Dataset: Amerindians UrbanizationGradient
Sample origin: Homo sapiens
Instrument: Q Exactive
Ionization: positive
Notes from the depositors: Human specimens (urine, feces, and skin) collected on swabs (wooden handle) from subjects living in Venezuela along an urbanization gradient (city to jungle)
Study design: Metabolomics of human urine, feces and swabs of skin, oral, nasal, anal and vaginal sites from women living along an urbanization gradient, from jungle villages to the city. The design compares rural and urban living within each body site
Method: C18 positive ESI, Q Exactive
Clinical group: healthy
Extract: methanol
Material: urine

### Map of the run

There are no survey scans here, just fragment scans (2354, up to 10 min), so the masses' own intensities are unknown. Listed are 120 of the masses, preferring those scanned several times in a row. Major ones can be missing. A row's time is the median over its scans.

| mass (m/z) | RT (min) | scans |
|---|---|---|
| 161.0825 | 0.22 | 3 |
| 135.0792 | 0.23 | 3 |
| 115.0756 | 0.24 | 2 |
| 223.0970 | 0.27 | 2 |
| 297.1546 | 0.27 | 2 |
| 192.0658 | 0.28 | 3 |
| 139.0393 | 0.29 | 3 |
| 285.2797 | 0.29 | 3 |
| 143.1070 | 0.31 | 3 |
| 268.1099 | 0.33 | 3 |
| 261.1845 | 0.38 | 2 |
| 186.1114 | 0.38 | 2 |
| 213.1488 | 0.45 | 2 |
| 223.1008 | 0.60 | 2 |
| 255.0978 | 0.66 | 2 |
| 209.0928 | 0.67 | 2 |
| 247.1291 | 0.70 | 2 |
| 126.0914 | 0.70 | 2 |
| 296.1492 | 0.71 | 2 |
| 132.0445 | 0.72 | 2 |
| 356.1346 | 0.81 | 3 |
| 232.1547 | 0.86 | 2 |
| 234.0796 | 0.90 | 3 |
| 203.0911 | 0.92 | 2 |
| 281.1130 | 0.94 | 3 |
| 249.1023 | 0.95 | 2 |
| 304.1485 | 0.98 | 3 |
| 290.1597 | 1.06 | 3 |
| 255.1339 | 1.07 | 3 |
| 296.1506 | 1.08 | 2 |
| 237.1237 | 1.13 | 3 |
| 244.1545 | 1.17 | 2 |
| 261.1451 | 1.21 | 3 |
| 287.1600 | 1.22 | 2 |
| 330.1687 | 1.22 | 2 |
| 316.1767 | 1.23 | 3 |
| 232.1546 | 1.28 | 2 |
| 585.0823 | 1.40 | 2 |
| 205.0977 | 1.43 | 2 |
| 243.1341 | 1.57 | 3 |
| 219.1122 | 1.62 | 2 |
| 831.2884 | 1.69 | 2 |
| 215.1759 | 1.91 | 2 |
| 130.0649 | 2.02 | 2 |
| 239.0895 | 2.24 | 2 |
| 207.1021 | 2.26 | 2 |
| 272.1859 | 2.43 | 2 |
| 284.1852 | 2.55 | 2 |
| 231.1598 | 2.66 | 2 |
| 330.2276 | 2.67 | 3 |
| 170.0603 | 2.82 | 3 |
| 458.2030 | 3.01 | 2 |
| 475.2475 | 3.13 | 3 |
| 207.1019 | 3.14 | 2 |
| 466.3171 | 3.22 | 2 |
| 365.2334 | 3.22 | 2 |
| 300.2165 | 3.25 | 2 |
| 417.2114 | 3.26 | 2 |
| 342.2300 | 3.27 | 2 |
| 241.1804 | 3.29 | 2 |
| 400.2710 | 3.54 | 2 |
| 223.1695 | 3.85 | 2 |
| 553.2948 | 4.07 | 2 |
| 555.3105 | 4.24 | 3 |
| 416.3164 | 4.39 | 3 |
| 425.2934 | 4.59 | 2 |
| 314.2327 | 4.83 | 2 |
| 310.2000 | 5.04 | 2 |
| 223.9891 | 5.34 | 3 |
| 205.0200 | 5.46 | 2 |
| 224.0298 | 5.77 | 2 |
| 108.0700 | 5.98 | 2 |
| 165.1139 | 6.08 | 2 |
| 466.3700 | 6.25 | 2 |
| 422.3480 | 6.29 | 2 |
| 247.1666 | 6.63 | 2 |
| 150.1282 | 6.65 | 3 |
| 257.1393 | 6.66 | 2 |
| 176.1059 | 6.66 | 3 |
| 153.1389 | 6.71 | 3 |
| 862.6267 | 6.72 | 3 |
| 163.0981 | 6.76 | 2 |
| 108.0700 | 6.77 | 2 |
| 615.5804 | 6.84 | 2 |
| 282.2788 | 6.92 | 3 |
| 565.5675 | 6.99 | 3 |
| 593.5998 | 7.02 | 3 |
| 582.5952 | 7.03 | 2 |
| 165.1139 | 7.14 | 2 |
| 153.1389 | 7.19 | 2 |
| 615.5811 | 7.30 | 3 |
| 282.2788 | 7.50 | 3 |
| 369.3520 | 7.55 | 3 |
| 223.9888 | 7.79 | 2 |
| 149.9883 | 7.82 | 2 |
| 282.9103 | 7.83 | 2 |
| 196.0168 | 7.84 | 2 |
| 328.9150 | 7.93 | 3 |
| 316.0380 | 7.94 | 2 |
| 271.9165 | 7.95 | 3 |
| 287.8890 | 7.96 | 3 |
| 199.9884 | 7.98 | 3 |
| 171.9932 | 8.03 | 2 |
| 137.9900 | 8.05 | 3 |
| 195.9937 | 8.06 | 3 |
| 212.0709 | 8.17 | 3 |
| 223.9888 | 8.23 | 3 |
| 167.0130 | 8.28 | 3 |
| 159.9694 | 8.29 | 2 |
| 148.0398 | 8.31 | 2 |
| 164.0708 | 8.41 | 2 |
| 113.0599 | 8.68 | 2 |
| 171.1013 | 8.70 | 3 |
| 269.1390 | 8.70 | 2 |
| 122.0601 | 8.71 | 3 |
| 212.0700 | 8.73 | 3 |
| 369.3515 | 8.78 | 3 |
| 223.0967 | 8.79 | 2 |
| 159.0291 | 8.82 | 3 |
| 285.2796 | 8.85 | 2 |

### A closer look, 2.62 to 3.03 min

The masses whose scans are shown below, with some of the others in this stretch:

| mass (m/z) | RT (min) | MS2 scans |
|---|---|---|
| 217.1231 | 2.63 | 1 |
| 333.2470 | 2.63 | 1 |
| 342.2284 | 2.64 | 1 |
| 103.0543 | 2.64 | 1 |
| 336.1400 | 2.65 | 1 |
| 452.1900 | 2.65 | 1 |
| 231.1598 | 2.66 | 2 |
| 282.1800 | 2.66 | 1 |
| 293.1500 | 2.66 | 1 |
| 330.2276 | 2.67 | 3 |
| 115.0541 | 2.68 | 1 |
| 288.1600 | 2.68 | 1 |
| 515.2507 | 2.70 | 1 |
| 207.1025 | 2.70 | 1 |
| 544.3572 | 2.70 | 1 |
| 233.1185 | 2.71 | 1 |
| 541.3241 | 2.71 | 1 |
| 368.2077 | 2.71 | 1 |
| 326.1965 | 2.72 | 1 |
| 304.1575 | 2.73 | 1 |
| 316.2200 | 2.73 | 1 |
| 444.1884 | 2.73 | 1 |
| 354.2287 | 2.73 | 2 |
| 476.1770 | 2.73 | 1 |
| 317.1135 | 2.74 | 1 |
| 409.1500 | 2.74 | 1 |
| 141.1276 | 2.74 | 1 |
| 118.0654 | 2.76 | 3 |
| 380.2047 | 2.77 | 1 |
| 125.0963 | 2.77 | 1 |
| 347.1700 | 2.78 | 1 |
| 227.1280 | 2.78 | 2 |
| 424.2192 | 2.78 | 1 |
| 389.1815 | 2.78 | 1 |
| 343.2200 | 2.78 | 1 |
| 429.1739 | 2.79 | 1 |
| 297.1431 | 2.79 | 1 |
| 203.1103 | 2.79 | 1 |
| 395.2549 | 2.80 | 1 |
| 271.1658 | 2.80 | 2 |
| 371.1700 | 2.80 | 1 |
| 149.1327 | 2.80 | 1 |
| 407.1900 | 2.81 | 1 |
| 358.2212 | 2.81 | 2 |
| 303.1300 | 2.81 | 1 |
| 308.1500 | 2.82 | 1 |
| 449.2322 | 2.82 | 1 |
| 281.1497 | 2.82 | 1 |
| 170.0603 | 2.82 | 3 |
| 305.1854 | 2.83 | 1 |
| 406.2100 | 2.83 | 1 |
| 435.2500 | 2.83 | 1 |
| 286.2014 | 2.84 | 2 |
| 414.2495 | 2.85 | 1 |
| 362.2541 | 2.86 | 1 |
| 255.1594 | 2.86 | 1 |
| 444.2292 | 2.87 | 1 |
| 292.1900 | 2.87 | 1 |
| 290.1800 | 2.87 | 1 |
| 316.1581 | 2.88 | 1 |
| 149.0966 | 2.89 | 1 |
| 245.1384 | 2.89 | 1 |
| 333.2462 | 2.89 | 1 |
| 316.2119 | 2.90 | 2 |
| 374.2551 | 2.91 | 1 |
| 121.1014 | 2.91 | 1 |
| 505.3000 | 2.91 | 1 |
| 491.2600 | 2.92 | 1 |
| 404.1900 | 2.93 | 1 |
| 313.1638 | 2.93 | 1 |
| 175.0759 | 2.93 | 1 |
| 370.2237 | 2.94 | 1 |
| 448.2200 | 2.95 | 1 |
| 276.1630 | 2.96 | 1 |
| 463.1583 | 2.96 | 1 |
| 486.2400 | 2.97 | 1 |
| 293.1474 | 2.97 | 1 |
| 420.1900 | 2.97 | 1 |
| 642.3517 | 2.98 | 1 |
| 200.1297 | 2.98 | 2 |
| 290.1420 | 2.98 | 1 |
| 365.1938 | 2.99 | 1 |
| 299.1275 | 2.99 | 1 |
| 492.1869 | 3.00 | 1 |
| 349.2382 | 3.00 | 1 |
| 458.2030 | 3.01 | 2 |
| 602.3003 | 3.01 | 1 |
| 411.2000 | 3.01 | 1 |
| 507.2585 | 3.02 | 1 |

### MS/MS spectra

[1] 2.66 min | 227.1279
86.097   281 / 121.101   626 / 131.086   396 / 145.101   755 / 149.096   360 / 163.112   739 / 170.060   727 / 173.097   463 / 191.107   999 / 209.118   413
Mass differences fit H2O to 209.118, 2 H2O to 191.107, 3 H2O to 173.097, CH2O2 + H2O to 163.112. By mass alone: 163.112 C11H15O+, 149.096 C10H13O+, 121.101 C9H13+, 86.097 C5H12N+. No formula scored well. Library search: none.

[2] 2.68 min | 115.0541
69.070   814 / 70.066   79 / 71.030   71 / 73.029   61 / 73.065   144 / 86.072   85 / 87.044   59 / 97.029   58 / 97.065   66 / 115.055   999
Tentative composition C9H7+. May be an in-source fragment.

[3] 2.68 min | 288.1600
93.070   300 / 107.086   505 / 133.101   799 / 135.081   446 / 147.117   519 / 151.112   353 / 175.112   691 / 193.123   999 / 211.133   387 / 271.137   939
By mass alone: 151.112 C10H15O+, 147.117 C11H15+, 133.101 C10H13+, 107.086 C8H11+, 93.070 C7H9+. No formula scored well. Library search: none.

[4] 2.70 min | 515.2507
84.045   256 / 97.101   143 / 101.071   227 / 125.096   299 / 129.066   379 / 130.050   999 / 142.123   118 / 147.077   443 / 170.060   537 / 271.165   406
Tentative composition C26H35N4O7+. Estimated probability 0.81. Class: Carboxylic acids and derivatives.
Assigned peaks:
84.045 C4H6NO+
97.101 C7H13+
101.071 C4H9N2O+
125.096 C8H13O+
129.066 C5H9N2O2+
130.050 C5H8NO3+
142.123 C8H16NO+
147.077 C5H11N2O3+
170.060 C11H8NO+
271.165 C13H23N2O4+

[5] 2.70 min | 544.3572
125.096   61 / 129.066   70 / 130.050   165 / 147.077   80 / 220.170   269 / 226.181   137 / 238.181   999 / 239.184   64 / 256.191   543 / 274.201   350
By mass alone: 147.077 C5H11N2O3+, 130.050 C5H8NO3+, 129.066 C5H9N2O2+. No formula scored well. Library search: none.

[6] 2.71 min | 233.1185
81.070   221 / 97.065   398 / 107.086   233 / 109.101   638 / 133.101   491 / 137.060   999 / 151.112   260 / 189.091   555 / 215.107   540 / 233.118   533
Likely formula C14H16O3 ([M+H]+, ion C14H17O3+). Estimated probability 0.75.
Assigned peaks:
81.070 C6H9+
97.065 C6H9O+
107.086 C8H11+
109.101 C8H13+
133.101 C10H13+
137.060 C8H9O2+
151.112 C10H15O+
189.091 C12H13O2+
215.107 C14H15O2+
233.118 C14H17O3+ (precursor)

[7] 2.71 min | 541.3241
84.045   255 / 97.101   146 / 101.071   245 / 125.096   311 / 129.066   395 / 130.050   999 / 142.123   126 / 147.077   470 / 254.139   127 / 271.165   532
Tentative composition C26H45N4O8+. Estimated probability 0.85. Class: Carboxylic acids and derivatives.
Assigned peaks:
84.045 C4H6NO+
97.101 C7H13+
101.071 C4H9N2O+
125.096 C8H13O+
129.066 C5H9N2O2+
130.050 C5H8NO3+
142.123 C8H16NO+
147.077 C5H11N2O3+
254.139 C13H20NO4+
271.165 C13H23N2O4+

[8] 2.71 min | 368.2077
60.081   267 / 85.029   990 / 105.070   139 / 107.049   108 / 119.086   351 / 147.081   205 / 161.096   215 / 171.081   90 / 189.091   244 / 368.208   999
A weak lead: CAR 12:4;O2, C19H29NO6, [M+H]+. Estimated probability 0.51.
Assigned peaks:
60.081 C3H10N+
85.029 C4H5O2+
105.070 C8H9+
107.049 C7H7O+
119.086 C9H11+
147.081 C10H11O+
161.096 C11H13O+
171.081 C12H11O+
189.091 C12H13O2+
368.208 C19H30NO6+ (precursor)

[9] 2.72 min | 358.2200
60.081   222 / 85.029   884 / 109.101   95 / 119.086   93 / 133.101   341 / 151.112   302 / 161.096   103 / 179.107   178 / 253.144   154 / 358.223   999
Likely the lipid CAR 11:2;O2 (C18H31NO6, [M+H]+). Estimated probability 0.79.
Assigned peaks:
60.081 C3H10N+
85.029 C4H5O2+
109.101 C8H13+
119.086 C9H11+
133.101 C10H13+
151.112 C10H15O+
161.096 C11H13O+
179.107 C11H15O2+
253.144 C14H21O4+
358.223 C18H32NO6+ (precursor)

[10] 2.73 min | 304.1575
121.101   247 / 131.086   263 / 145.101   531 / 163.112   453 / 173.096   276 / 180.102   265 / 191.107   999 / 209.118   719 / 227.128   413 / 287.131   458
Ion formula C14H26NO4S+; adduct and structure open. This scan alone may not settle the call. Estimated probability 0.91.
Assigned peaks:
121.101 C9H13+
131.086 C10H11+
145.101 C11H13+
163.112 C11H15O+
173.096 C12H13O+
180.102 C10H14NO2+
191.107 C12H15O2+
209.118 C12H17O3+
227.128 C12H19O4+
287.131 C14H23O4S+

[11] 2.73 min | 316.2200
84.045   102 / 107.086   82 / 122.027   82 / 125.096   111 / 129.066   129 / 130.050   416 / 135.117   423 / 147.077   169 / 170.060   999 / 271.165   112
By mass alone: 107.086 C8H11+, 84.045 C4H6NO+. No formula scored well. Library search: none.

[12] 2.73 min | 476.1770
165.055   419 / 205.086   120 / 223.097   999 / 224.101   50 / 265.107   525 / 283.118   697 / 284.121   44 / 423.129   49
Likely formula C20H26O12 ([M+NH4]+, ion C20H30NO12+). This scan alone may not settle the call. Estimated probability 0.90.
Assigned peaks:
165.055 C9H9O3+
205.086 C12H13O3+
223.097 C12H15O4+
265.107 C14H17O5+
283.118 C14H19O6+
423.129 C20H23O10+

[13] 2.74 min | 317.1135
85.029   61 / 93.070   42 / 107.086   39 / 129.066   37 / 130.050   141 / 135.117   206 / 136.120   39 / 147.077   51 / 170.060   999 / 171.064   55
Likely formula C16H16N2O5 ([M+H]+, ion C16H17N2O5+). Estimated probability 0.85.
Assigned peaks:
85.029 C4H5O2+
93.070 C7H9+
130.050 C5H8NO3+
147.077 C5H11N2O3+
170.060 C11H8NO+
Candidates for C16H16N2O5 [M+H]+, with the chance of each:
O=C(O)CCC(NC(=O)C=Cc1c[nH]c2ccccc12)C(=O)O (in silico) (0.12)
O=C(O)CCC(NC(=O)C=Cc1cc2ccccc2[nH]1)C(=O)O (in silico) (0.05)
not listed (0.83)

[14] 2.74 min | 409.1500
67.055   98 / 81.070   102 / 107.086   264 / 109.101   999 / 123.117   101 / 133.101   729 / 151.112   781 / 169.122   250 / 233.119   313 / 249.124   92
Mass differences fit C6H8O6 to 233.119. By mass alone: 151.112 C10H15O+, 133.101 C10H13+, 123.117 C9H15+, 109.101 C8H13+, 107.086 C8H11+, 81.070 C6H9+, 67.055 C5H7+. No formula scored well. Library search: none.

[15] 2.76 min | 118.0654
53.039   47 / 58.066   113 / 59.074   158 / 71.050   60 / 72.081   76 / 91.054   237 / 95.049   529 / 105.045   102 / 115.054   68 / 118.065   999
Ion formula C8H8N+; adduct and structure open.

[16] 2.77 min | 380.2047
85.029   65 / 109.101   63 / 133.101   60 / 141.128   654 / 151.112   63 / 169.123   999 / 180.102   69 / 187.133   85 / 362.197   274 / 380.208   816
Tentative composition C20H30NO6+. This scan alone may not settle the call. Estimated probability 0.55.
Assigned peaks:
85.029 C4H5O2+
109.101 C8H13+
133.101 C10H13+
141.128 C9H17O+
151.112 C10H15O+
169.123 C10H17O2+
180.102 C10H14NO2+
187.133 C10H19O3+
362.197 C20H28NO5+
380.208 C20H30NO6+ (precursor)

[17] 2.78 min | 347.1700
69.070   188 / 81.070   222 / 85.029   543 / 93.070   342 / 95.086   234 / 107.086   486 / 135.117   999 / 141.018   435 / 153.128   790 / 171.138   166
Likely formula C16H26O8 ([M+H]+, ion C16H27O8+). Estimated probability 0.78.
Assigned peaks:
69.070 C5H9+
81.070 C6H9+
85.029 C4H5O2+
93.070 C7H9+
95.086 C7H11+
107.086 C8H11+
135.117 C10H15+
141.018 C6H5O4+
153.128 C10H17O+
171.138 C10H19O2+

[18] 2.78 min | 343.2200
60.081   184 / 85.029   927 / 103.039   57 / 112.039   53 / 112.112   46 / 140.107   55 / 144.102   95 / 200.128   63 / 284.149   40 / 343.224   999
Likely formula C17H30N2O5 ([M+H]+, ion C17H31N2O5+). Estimated probability 0.74.
Assigned peaks:
60.081 C3H10N+
85.029 C4H5O2+
103.039 C4H7O3+
112.039 C5H6NO2+
112.112 C7H14N+
140.107 C8H14NO+
144.102 C7H14NO2+
200.128 C10H18NO3+
284.149 C14H22NO5+
343.224 C17H31N2O5+ (precursor)

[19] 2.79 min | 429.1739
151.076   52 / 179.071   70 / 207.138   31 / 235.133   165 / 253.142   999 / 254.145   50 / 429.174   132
Likely formula C18H30O10 ([M+Na]+, ion C18H30NaO10+). This scan alone may not settle the call. Estimated probability 0.83.
Assigned peaks:
151.076 C9H11O2+
179.071 C10H11O3+
235.133 C14H19O3+
253.142 C12H22NaO4+
429.174 C18H30NaO10+ (precursor)

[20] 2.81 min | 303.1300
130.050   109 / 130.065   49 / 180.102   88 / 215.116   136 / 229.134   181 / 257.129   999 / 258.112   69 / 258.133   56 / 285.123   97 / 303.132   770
Tentative composition C14H20N2NaO4+. This ion alone may not settle the call.

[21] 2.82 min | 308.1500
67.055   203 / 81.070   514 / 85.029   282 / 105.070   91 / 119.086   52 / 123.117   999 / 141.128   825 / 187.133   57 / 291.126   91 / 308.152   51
Tentative formulas, best first: C16H22NO5+ 0.87. If right, neutral C16H18O5, [M+NH4]+. If C16H22NO5+: peaks explained: 187.133 C10H19O3+, 141.128 C9H17O+, 123.117 C9H15+, 119.086 C9H11+, 105.070 C8H9+, 85.029 C4H5O2+, 81.070 C6H9+, 67.055 C5H7+. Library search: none.

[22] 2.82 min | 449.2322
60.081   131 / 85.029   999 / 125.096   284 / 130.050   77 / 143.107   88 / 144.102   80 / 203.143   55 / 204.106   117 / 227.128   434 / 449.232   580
Likely formula C20H36N2O7S ([M+H]+, ion C20H37N2O7S+). Estimated probability 0.83.
Assigned peaks:
60.081 C3H10N+
85.029 C4H5O2+
125.096 C8H13O+
130.050 C5H8NO3+
143.107 C8H15O2+
144.102 C7H14NO2+
203.143 C14H19O+
204.106 C9H18NO2S+
227.128 C12H19O4+
449.232 C20H37N2O7S+ (precursor)
Candidates for C20H36N2O7S [M+H]+, with the chance of each:
CCCCCC(CC(=O)OC(CC(=O)[O-])C[N+](C)(C)C)SCC(NC(C)=O)C(=O)O (in silico) (0.11)
not listed (0.89)

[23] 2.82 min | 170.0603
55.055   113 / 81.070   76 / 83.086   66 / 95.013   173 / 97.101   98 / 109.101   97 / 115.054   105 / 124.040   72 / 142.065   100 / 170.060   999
Tentative composition C11H8NO+. This scan alone may not settle the call.

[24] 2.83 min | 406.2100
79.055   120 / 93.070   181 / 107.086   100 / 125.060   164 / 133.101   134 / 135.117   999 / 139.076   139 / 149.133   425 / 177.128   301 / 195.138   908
Tentative composition C18H32NO9+. This scan alone may not settle the call. Estimated probability 0.51.
Assigned peaks:
79.055 C6H7+
93.070 C7H9+
107.086 C8H11+
125.060 C7H9O2+
133.101 C10H13+
135.117 C10H15+
139.076 C8H11O2+
149.133 C11H17+
177.128 C12H17O+
195.138 C12H19O2+

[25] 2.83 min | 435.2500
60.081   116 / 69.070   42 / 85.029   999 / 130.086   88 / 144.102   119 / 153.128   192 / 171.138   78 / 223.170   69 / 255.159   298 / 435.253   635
Tentative composition C24H31N6O2+. This ion alone may not settle the call. Estimated probability 0.51.
Assigned peaks:
60.081 C3H10N+
69.070 C5H9+
85.029 C4H5O2+
130.086 C6H12NO2+
144.102 C7H14NO2+
153.128 C10H17O+
171.138 C10H19O2+
223.170 C14H23O2+
255.159 C15H19N4+
435.253 C24H31N6O2+ (precursor)

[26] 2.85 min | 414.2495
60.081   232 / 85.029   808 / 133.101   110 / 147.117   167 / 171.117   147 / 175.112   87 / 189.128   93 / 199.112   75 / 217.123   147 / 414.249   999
A weak lead: CAR 14:3;O3, C21H35NO7, [M+H]+. Estimated probability 0.54.
Assigned peaks:
60.081 C3H10N+
85.029 C4H5O2+
133.101 C10H13+
147.117 C11H15+
171.117 C13H15+
175.112 C12H15O+
189.128 C13H17O+
199.112 C14H15O+
217.123 C14H17O2+
414.249 C21H36NO7+ (precursor)

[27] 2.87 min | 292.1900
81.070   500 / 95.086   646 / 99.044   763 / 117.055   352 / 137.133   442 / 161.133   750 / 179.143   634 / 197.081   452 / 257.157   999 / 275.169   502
By mass alone: 161.133 C12H17+, 137.133 C10H17+, 117.055 C5H9O3+, 95.086 C7H11+, 81.070 C6H9+. No formula scored well. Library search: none.

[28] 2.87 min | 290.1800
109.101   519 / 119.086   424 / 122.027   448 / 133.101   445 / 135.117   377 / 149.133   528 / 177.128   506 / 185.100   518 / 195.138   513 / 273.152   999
Tentative composition C14H28NO3S+. Estimated probability 0.77.
Assigned peaks:
109.101 C8H13+
119.086 C9H11+
122.027 C3H8NO2S+
133.101 C10H13+
135.117 C10H15+
149.133 C11H17+
177.128 C12H17O+
185.100 C10H17OS+
195.138 C12H19O2+
273.152 C14H25O3S+

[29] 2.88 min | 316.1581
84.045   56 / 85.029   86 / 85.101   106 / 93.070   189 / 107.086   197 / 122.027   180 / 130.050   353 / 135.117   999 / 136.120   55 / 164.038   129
Tentative composition C15H26NO4S+. This scan alone may not settle the call. Estimated probability 0.73.
Assigned peaks:
84.045 C4H6NO+
85.029 C4H5O2+
85.101 C6H13+
93.070 C7H9+
107.086 C8H11+
122.027 C3H8NO2S+
130.050 C5H8NO3+
135.117 C10H15+
164.038 C5H10NO3S+

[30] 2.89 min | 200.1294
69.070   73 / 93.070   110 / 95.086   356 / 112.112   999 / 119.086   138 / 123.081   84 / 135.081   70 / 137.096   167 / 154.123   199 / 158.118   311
Likely formula C10H17NO3 ([M+H]+, ion C10H18NO3+). Estimated probability 0.77. Class: Carboxylic acids and derivatives.
Assigned peaks:
69.070 C5H9+
93.070 C7H9+
95.086 C7H11+
112.112 C7H14N+
119.086 C9H11+
123.081 C8H11O+
135.081 C9H11O+
137.096 C9H13O+
154.123 C9H16NO+
158.118 C8H16NO2+

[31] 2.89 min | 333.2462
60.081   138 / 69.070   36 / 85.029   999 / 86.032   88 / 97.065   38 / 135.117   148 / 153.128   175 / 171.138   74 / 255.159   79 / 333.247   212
By mass alone: 85.029 C4H5O2+, 60.081 C3H10N+. No formula scored well. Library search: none.

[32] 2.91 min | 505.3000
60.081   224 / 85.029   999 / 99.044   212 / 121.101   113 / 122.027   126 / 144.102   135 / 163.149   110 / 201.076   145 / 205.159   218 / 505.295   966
By mass alone: 163.149 C12H19+, 144.102 C7H14NO2+, 121.101 C9H13+, 85.029 C4H5O2+, 60.081 C3H10N+. No formula scored well. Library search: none.

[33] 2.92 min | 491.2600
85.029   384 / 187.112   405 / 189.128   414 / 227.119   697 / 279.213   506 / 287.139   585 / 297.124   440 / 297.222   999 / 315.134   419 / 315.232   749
By mass alone: 85.029 C4H5O2+. No formula scored well. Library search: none.

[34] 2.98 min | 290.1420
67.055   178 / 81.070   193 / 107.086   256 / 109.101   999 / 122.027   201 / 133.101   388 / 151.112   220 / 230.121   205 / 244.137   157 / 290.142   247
Likely formula C13H23NO4S ([M+H]+, ion C13H24NO4S+). Estimated probability 0.93.
Assigned peaks:
67.055 C5H7+
81.070 C6H9+
107.086 C8H11+
109.101 C8H13+
122.027 C3H8NO2S+
133.101 C10H13+
151.112 C10H15O+
230.121 C11H20NO2S+
244.137 C12H22NO2S+
290.142 C13H24NO4S+ (precursor)

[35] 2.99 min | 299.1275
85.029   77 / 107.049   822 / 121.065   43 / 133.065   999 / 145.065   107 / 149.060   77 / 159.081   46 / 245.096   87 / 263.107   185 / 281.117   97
Enterolactone, C18H18O4, [M+H]+, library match (level 2). SMILES O=C1OCC(Cc2cccc(O)c2)C1Cc1cccc(O)c1.
Assigned peaks:
107.049 C7H7O+ from *Cc1cccc(O)c1
121.065 C8H9O+
133.065 C9H9O+
145.065 C10H9O+
149.060 C9H9O2+
159.081 C11H11O+
245.096 C18H13O+
263.107 C18H15O2+
281.117 C18H17O3+

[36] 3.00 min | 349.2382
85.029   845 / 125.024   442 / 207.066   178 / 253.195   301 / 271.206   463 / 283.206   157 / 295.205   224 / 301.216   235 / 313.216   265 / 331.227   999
Ion formula C21H33O4+; adduct and structure open. Estimated probability 1.00.
Assigned peaks:
85.029 C4H5O2+
125.024 C6H5O3+
207.066 C11H11O4+
253.195 C19H25+
271.206 C19H27O+
283.206 C20H27O+
295.205 C21H27O+
301.216 C20H29O2+
313.216 C21H29O2+
331.227 C21H31O3+

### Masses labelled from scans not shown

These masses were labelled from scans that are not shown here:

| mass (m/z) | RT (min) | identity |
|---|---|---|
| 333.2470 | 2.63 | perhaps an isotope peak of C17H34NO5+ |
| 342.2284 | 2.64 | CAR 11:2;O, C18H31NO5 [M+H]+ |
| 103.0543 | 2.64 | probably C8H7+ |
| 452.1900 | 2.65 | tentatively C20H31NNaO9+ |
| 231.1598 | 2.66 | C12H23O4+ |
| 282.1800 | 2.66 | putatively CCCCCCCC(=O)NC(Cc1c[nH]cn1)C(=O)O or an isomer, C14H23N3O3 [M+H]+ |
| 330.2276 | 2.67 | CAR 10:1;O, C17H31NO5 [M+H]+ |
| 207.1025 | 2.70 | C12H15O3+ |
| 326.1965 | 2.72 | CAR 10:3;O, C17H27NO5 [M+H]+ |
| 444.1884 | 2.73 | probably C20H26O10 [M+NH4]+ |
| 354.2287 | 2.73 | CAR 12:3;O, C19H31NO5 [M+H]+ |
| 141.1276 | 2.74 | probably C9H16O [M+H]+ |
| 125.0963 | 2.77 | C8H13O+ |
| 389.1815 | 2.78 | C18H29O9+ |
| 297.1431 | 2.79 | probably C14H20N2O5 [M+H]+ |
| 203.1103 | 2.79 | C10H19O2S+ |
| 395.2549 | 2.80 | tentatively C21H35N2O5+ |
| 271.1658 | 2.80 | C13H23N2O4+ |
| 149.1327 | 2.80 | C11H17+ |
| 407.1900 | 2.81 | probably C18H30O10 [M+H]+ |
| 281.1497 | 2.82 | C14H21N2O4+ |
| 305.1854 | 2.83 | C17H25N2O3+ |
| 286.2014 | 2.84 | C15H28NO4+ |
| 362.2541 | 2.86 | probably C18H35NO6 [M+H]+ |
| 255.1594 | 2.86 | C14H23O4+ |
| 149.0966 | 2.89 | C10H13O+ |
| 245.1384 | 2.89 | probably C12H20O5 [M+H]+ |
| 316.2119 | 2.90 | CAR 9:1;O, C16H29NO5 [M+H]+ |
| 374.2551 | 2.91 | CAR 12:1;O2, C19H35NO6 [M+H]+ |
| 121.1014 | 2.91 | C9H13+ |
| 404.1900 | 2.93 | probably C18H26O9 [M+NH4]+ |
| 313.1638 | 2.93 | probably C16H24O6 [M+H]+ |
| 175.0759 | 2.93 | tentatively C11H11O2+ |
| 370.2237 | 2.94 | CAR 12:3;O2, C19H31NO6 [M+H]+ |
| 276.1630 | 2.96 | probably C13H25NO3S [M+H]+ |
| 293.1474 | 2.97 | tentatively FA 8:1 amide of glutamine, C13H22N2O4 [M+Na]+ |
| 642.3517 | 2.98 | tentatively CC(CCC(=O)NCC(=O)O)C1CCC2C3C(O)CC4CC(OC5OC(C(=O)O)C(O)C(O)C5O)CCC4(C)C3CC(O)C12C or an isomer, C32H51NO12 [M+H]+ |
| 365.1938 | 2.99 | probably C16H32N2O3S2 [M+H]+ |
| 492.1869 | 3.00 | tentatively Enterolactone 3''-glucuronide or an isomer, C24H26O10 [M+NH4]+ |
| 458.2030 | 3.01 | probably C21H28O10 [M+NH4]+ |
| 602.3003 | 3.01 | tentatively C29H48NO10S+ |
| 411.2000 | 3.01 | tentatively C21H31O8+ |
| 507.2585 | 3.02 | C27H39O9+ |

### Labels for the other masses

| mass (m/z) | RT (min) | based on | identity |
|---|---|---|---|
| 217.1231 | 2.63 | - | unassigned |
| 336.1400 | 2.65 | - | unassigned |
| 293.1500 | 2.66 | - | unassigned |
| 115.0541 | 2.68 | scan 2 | tentatively C9H7+ |
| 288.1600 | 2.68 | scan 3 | unassigned |
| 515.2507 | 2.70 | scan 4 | tentatively C26H35N4O7+ |
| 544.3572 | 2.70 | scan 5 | unassigned |
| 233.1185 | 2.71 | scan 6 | probably C14H16O3 [M+H]+ |
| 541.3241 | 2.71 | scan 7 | tentatively C26H45N4O8+ |
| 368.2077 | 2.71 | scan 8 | tentatively CAR 12:4;O2, C19H29NO6 [M+H]+ |
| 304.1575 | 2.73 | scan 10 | probably C14H26NO4S+ |
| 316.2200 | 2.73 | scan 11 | unassigned |
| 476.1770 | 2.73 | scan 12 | probably C20H26O12 [M+NH4]+ |
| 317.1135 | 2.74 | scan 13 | probably C16H16N2O5 [M+H]+ |
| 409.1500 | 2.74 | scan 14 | unassigned |
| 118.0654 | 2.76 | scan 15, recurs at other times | probably C8H8N+ (perhaps background, or a peak's tail) |
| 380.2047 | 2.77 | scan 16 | tentatively C20H30NO6+ |
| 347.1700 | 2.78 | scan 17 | probably C16H26O8 [M+H]+ |
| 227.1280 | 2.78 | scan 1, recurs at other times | unassigned (perhaps background, or a peak's tail) |
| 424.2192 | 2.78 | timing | probably [M+NH4]+ of the molecule that gives 429.1739 (C18H30O10) |
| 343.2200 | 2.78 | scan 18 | probably C17H30N2O5 [M+H]+ |
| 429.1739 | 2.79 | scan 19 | probably C18H30O10 [M+Na]+ |
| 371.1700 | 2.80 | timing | probably [M+H-2H2O]+ of the molecule that gives 407.1900 (C18H30O10) |
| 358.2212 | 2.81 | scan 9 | likely CAR 11:2;O2, C18H31NO6 [M+H]+ |
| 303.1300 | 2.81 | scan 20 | tentatively C14H20N2NaO4+ |
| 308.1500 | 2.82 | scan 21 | unassigned |
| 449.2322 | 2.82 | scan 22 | probably C20H36N2O7S [M+H]+ |
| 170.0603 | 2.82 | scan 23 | tentatively C11H8NO+ |
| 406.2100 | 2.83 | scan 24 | tentatively C18H32NO9+ |
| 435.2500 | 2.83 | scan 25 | tentatively C24H31N6O2+ |
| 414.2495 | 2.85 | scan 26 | tentatively CAR 14:3;O3, C21H35NO7 [M+H]+ |
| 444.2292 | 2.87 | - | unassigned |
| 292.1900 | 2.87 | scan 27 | unassigned |
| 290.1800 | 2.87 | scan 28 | tentatively C14H28NO3S+ |
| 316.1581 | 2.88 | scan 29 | tentatively C15H26NO4S+ |
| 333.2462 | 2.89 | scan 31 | unassigned |
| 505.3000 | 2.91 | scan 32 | unassigned |
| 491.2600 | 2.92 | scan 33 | unassigned |
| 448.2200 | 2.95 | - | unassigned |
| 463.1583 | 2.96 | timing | probably [M+Na]+ of the molecule that gives 458.2030 (C21H28O10) |
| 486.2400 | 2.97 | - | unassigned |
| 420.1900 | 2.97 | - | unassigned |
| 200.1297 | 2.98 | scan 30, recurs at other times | probably C10H17NO3 [M+H]+ (perhaps background, or a peak's tail) |
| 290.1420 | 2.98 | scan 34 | probably C13H23NO4S [M+H]+ |
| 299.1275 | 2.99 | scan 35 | putatively Enterolactone, C18H18O4 [M+H]+ |
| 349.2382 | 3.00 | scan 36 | C21H33O4+ |

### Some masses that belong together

- At 2.79 min, 2 masses probably come from one molecule, C18H30O10: 429.1739 [M+Na]+ and 424.2192 [M+NH4]+.
- At 2.81 min, 2 masses probably come from one molecule, C18H30O10: 407.1900 [M+H]+ and 371.1700 [M+H-2H2O]+.
- At 3.01 min, 2 masses probably come from one molecule, C21H28O10: 458.2030 [M+NH4]+ and 463.1583 [M+Na]+.